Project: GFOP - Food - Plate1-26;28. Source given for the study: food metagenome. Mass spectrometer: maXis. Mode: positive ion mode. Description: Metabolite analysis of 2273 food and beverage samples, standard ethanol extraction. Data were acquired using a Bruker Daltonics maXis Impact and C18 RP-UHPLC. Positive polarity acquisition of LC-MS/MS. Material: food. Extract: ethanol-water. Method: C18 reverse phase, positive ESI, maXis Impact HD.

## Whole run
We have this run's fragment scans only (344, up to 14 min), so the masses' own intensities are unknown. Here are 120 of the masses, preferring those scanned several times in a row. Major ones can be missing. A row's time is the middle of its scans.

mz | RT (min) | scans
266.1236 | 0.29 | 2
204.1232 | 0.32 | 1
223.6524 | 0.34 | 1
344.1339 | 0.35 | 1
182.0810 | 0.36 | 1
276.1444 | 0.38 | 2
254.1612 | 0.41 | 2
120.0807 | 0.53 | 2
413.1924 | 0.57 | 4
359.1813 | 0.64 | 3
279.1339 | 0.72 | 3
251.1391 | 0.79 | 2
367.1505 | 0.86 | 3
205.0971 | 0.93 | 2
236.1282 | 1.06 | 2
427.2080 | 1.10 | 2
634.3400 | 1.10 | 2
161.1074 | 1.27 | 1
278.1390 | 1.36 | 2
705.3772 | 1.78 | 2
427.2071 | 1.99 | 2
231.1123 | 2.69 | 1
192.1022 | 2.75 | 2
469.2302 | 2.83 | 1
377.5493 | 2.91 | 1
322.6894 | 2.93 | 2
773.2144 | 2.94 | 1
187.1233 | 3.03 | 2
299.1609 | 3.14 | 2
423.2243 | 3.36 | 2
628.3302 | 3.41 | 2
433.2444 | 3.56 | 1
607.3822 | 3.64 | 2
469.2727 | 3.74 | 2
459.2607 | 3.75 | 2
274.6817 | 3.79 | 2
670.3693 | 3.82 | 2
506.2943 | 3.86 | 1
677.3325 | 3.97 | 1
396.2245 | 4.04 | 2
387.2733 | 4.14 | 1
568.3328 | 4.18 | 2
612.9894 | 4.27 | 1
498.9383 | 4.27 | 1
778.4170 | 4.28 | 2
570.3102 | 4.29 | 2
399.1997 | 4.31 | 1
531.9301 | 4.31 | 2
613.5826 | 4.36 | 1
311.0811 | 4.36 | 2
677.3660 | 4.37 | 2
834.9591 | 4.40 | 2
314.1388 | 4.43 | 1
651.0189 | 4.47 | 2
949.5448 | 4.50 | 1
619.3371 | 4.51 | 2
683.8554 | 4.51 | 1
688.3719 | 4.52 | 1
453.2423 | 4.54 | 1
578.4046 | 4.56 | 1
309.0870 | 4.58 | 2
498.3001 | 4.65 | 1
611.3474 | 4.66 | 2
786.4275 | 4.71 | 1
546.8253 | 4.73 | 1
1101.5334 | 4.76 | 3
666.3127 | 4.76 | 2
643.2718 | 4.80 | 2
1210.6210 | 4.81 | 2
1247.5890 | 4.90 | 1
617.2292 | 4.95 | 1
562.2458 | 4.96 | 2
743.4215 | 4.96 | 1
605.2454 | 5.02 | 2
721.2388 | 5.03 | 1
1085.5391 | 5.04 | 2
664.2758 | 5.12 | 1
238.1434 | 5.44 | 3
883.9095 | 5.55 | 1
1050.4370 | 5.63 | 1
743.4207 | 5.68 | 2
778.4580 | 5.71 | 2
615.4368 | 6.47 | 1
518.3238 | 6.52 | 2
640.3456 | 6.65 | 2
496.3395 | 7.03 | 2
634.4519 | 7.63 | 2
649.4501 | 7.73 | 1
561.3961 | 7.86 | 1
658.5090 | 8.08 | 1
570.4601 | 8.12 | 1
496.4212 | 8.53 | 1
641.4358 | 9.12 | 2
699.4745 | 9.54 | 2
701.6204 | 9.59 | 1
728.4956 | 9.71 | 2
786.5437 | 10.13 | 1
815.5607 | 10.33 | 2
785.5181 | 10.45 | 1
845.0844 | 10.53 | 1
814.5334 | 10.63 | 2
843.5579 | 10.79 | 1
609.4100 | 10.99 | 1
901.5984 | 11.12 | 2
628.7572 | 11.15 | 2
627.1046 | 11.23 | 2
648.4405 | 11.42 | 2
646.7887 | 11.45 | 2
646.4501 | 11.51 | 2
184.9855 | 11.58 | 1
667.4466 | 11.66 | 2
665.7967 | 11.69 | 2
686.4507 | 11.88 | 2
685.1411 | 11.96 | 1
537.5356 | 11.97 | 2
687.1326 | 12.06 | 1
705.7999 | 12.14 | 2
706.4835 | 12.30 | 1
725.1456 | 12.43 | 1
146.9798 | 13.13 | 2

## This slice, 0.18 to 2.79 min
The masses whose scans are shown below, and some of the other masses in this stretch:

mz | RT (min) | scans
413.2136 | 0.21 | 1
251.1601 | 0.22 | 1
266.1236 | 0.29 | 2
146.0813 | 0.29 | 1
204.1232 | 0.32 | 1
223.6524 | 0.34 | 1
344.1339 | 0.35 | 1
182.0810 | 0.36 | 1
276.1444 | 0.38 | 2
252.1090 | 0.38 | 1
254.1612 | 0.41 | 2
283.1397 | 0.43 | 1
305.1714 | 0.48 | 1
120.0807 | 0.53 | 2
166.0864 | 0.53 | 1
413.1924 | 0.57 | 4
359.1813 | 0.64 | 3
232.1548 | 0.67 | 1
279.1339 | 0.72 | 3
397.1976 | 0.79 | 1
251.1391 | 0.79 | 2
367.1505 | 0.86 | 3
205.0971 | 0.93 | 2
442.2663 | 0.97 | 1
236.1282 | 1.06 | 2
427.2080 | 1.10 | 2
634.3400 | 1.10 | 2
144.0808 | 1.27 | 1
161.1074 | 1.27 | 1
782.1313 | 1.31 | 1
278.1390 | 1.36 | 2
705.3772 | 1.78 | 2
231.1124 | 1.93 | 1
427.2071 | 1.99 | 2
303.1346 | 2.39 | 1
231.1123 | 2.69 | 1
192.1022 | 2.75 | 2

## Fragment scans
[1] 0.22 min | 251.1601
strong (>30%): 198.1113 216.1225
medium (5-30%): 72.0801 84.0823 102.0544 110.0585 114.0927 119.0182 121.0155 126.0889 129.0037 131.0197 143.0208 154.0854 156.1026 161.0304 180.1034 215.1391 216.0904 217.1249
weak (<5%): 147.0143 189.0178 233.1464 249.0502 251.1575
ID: Precursor loses H2O + NH3 to 216.1225. Fragments with one fitting formula: 102.0544 C4H8NO2+, 72.0801 C4H10N+.

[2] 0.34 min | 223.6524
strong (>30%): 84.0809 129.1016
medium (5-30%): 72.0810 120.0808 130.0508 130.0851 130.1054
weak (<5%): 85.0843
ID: No confident match or formula.

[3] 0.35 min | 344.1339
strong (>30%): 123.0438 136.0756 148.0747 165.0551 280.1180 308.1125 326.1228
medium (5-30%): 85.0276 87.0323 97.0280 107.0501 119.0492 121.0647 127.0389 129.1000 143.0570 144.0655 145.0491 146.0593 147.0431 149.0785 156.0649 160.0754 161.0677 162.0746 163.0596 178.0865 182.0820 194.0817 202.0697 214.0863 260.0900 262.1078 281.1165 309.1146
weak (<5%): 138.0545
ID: Likely N-Fructosyl tyrosine, O=C(O)C(Cc1ccc(O)cc1)NCC1(O)OC(CO)C(O)C1O or a close isomer (C15H21NO8, [M+H]+). Likely class: Carboxylic acids and derivatives.
Annotated peaks:
326.1228 C15H20NO7+
308.1125 C15H18NO6+
280.1180 C14H18NO5+
262.1078 C14H16NO4+
214.0863 C13H12NO2+
194.0817 C10H12NO3+
182.0820 C9H12NO3+
178.0865 C10H12NO2+
165.0551 C9H9O3+
163.0596 C6H11O5+
160.0754 C10H10NO+
156.0649 C7H10NO3+
148.0747 C9H10NO+
147.0431 C9H7O2+
146.0593 C9H8NO+
145.0491 C6H9O4+
144.0655 C6H10NO3+
138.0545 C7H8NO2+
136.0756 C8H10NO+
127.0389 C6H7O3+
123.0438 C7H7O2+
121.0647 C8H9O+
119.0492 C8H7O+
97.0280 C5H5O2+
85.0276 C4H5O2+
Ranked candidates for C15H21NO8 [M+H]+:
N-(1-deoxy-fructopyranos-1-yl)-tyrosine betaine, O=C(O)C(Cc1ccc(O)cc1)NCC1(O)OCC(O)C(O)C1O, p=0.16
N-Fructosyl tyrosine, O=C(O)C(Cc1ccc(O)cc1)NCC1(O)OC(CO)C(O)C1O, p=0.16
O=C(O)C(Cc1ccc(O)cc1)NCC(=O)C(O)C(O)C(O)CO, p=0.04
other, p=0.64

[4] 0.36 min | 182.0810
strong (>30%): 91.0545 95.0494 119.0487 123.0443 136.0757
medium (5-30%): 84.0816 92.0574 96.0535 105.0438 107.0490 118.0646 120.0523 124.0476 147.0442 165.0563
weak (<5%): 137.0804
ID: [M+H]+, C9H11NO3, c1cc(CC(N)C(=O)O)ccc1O, Tyrosine [level 2]. (Organic acids and derivatives > Carboxylic acids and derivatives).
Annotated peaks:
147.0442 C9H7O2+
136.0757 C8H10NO+ tyrosine immonium
123.0443 C7H7O2+
119.0487 C8H7O+
118.0646 C8H8N+
107.0490 C7H7O+ hydroxybenzyl
95.0494 C6H7O+ (piece *c1ccc(O)cc1)
91.0545 C7H7+ benzyl/tropylium

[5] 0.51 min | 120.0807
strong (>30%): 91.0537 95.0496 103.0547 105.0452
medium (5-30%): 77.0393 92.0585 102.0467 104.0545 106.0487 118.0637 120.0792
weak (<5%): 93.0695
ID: The ion is C8H10N+. May be an in-source fragment.
Annotated peaks:
103.0547 C8H7+
93.0695 C7H9+
91.0537 C7H7+
77.0393 C6H5+

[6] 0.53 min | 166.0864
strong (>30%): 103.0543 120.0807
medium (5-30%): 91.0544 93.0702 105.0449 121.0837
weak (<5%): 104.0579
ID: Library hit: Phenylalanine; C9H11NO2; [M+H]+; c1cccc(CC(N)C(=O)O)c1.
Annotated peaks:
120.0807 C8H10N+ phenylalanine immonium
103.0543 C8H7+
93.0702 C7H9+ (piece *Cc1ccccc1)
91.0544 C7H7+ benzyl/tropylium

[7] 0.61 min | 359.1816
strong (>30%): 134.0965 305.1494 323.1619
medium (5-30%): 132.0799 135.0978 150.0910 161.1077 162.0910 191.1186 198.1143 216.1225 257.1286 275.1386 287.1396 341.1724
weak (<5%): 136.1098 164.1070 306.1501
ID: Ion C16H27N2O7+, likely [M+H]+ of C16H26N2O7; structure open.
Annotated peaks:
305.1494 C16H21N2O4+
287.1396 C16H19N2O3+
275.1386 C15H19N2O3+
257.1286 C15H17N2O2+
216.1225 C10H18NO4+
191.1186 C11H15N2O+
164.1070 C10H14NO+
162.0910 C10H12NO+
161.1077 C10H13N2+
150.0910 C9H12NO+
134.0965 C9H12N+
132.0799 C9H10N+
Ranked candidates for C16H26N2O7 [M+H]+:
O=Cc1ccc(CO)n1CCCCNCC(=O)C(O)C(O)C(O)CO (in silico), p=0.15
other, p=0.85

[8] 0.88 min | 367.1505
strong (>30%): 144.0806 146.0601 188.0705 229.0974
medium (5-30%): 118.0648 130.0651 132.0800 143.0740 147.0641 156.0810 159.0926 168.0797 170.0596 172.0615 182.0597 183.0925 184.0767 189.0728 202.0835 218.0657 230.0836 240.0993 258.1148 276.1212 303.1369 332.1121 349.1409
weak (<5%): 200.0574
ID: C17H22N2O7, [M+H]+: 1-beta-D-Glucopyranosyl-L-tryptophan or an isomer (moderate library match). NC(Cc1cn(C2OC(CO)C(O)C(O)C2O)c2ccccc12)C(=O)O. Class: Nucleoside and nucleotide analogues.
Annotated peaks:
332.1121 C17H18NO6+
229.0974 C13H13N2O2+
218.0657 C8H12NO6+
188.0705 C11H10NO2+
183.0925 C12H11N2+
182.0597 C12H8NO+
170.0596 C11H8NO+
168.0797 C12H10N+
156.0810 C11H10N+
146.0601 C9H8NO+
144.0806 C10H10N+
132.0800 C9H10N+
130.0651 C9H8N+
118.0648 C8H8N+

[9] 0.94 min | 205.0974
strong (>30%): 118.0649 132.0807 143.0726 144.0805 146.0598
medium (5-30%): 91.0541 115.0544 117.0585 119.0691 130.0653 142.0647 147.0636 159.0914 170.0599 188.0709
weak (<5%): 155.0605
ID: Neutral formula C11H12N2O2 ([M+H]+); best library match Tryptophan, SMILES NC(Cc1c[nH]c2ccccc12)C(=O)O.
Annotated peaks:
188.0709 C11H10NO2+
170.0599 C11H8NO+
159.0914 C10H11N2+ tryptophan immonium
146.0598 C9H8NO+
144.0805 C10H10N+
143.0726 C10H9N+•
142.0647 C10H8N+
132.0807 C9H10N+ (piece *Cc1c[nH]c2ccccc12)
130.0653 C9H8N+ indolylmethyl (quinolinium)
118.0649 C8H8N+ (piece *c1c[nH]c2ccccc12)
115.0544 C9H7+
91.0541 C7H7+

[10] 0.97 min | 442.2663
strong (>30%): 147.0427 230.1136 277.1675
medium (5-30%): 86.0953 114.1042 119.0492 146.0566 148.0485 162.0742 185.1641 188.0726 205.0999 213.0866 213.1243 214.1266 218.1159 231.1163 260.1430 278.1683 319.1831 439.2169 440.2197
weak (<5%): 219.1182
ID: Ion C20H36N5O6+, likely [M+H]+ of C20H35N5O6; structure open. This scan alone may not settle the call.
Annotated peaks:
277.1675 C16H23NO3+•
230.1136 C9H16N3O4+
213.0866 C9H13N2O4+
185.1641 C10H21N2O+
147.0427 C7H5N3O+•
146.0566 C4H8N3O3+
119.0492 C8H7O+
Ranked candidates for C20H35N5O6 [M+H]+:
CCC(C)C(N)C(=O)NC(C(=O)N1CCCC1C(=O)NC(CC(N)=O)C(=O)O)C(C)C (in silico), p=0.08
CC(C)CC(N)C(=O)NC(C(=O)N1CCCC1C(=O)NC(CC(N)=O)C(=O)O)C(C)C (in silico), p=0.04
other, p=0.88

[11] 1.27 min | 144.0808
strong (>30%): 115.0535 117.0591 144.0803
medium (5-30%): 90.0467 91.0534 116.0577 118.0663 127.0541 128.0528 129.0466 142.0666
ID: The ion is C10H10N+.

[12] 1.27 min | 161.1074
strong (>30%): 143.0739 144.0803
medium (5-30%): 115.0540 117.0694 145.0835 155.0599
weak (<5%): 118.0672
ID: [M+H]+ of C10H12N2, probably Tryptamine, NCCc1c[nH]c2ccccc12. Likely class: Indoles and derivatives.
Annotated peaks:
144.0803 C10H10N+
117.0694 C9H9+
115.0540 C9H7+
Ranked candidates for C10H12N2 [M+H]+:
Tryptamine, NCCc1c[nH]c2ccccc12, p=0.83
other, p=0.17

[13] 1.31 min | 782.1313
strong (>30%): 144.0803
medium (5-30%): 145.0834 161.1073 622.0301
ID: Fragments with one fitting formula: 161.1073 C10H13N2+, 144.0803 C10H10N+.

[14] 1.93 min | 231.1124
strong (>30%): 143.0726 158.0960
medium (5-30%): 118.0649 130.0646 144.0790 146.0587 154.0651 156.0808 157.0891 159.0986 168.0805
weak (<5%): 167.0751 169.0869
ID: Putatively Tetrahydroharman-3-carboxylic acid (C13H14N2O2, [M+H]+): CC1NC(C(=O)O)Cc2c1[nH]c1ccccc21.
Annotated peaks:
168.0805 C12H10N+
158.0960 C11H12N+
157.0891 C11H11N+•
156.0808 C11H10N+
154.0651 C11H8N+
143.0726 C10H9N+•
130.0646 C9H8N+ indolylmethyl (quinolinium)
118.0649 C8H8N+

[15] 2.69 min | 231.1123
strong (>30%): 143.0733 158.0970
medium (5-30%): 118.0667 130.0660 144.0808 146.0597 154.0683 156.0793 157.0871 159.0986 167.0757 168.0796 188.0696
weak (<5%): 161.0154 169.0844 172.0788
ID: Putatively Tetrahydroharman-3-carboxylic acid (C13H14N2O2, [M+H]+): CC1NC(C(=O)O)Cc2c1[nH]c1ccccc21.
Annotated peaks:
188.0696 C11H10NO2+
158.0970 C11H12N+
146.0597 C9H8NO+
144.0808 C10H10N+
143.0733 C10H9N+•
130.0660 C9H8N+ indolylmethyl (quinolinium)

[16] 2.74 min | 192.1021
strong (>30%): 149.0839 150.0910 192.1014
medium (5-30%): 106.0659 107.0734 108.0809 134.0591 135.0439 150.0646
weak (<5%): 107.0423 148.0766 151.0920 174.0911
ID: The ion is C11H14NO2+. Likely class: Pyridines and derivatives.
Annotated peaks:
192.1014 C11H14NO2+ precursor
174.0911 C11H12NO+
150.0910 C9H12NO+
149.0839 C9H11NO+•
135.0439 C8H7O2+
134.0591 C8H8NO+
108.0809 C7H10N+
107.0734 C7H9N+•
106.0659 C7H8N+

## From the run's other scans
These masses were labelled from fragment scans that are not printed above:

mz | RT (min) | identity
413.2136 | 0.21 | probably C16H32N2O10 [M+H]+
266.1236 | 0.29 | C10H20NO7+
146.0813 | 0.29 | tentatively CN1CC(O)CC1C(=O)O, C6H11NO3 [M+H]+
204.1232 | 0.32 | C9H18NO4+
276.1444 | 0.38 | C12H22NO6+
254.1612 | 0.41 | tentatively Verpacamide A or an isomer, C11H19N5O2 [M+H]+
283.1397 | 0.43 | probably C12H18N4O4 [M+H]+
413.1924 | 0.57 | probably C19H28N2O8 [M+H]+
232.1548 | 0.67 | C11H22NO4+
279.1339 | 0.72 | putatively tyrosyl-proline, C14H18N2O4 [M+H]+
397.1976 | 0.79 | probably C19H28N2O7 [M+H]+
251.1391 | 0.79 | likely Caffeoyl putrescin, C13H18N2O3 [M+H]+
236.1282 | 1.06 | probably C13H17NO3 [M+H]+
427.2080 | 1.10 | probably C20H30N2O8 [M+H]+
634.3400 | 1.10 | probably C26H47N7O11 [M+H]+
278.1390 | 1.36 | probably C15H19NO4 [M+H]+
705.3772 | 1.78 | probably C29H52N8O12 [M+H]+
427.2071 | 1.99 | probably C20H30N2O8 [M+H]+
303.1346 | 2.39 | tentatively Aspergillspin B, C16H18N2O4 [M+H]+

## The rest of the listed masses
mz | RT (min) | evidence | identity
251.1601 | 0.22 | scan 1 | unassigned
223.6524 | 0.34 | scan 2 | unassigned
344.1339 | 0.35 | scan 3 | likely N-Fructosyl tyrosine or an isomer, C15H21NO8 [M+H]+
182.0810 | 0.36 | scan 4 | putatively Tyrosine, C9H11NO3 [M+H]+
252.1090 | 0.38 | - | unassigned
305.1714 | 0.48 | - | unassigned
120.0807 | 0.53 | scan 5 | C8H10N+
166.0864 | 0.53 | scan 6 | putatively Phenylalanine, C9H11NO2 [M+H]+
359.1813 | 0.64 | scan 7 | probably C16H26N2O7 [M+H]+
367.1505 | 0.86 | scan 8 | tentatively 1-beta-D-Glucopyranosyl-L-tryptophan or an isomer, C17H22N2O7 [M+H]+
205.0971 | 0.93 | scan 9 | putatively Tryptophan, C11H12N2O2 [M+H]+
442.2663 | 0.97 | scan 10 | probably C20H35N5O6 [M+H]+
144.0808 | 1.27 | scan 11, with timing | probably [M+H-NH3]+ of the molecule that gives 161.1074 (likely Tryptamine)
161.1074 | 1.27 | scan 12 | likely Tryptamine, C10H12N2 [M+H]+
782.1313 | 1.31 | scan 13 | unassigned
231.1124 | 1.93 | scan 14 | putatively Tetrahydroharman-3-carboxylic acid, C13H14N2O2 [M+H]+
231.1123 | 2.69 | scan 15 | putatively Tetrahydroharman-3-carboxylic acid, C13H14N2O2 [M+H]+
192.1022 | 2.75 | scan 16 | C11H14NO2+

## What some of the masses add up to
- At 1.27 min, 2 masses probably come from one molecule, likely Tryptamine (C10H12N2): 161.1074 [M+H]+ and 144.0808 [M+H-NH3]+.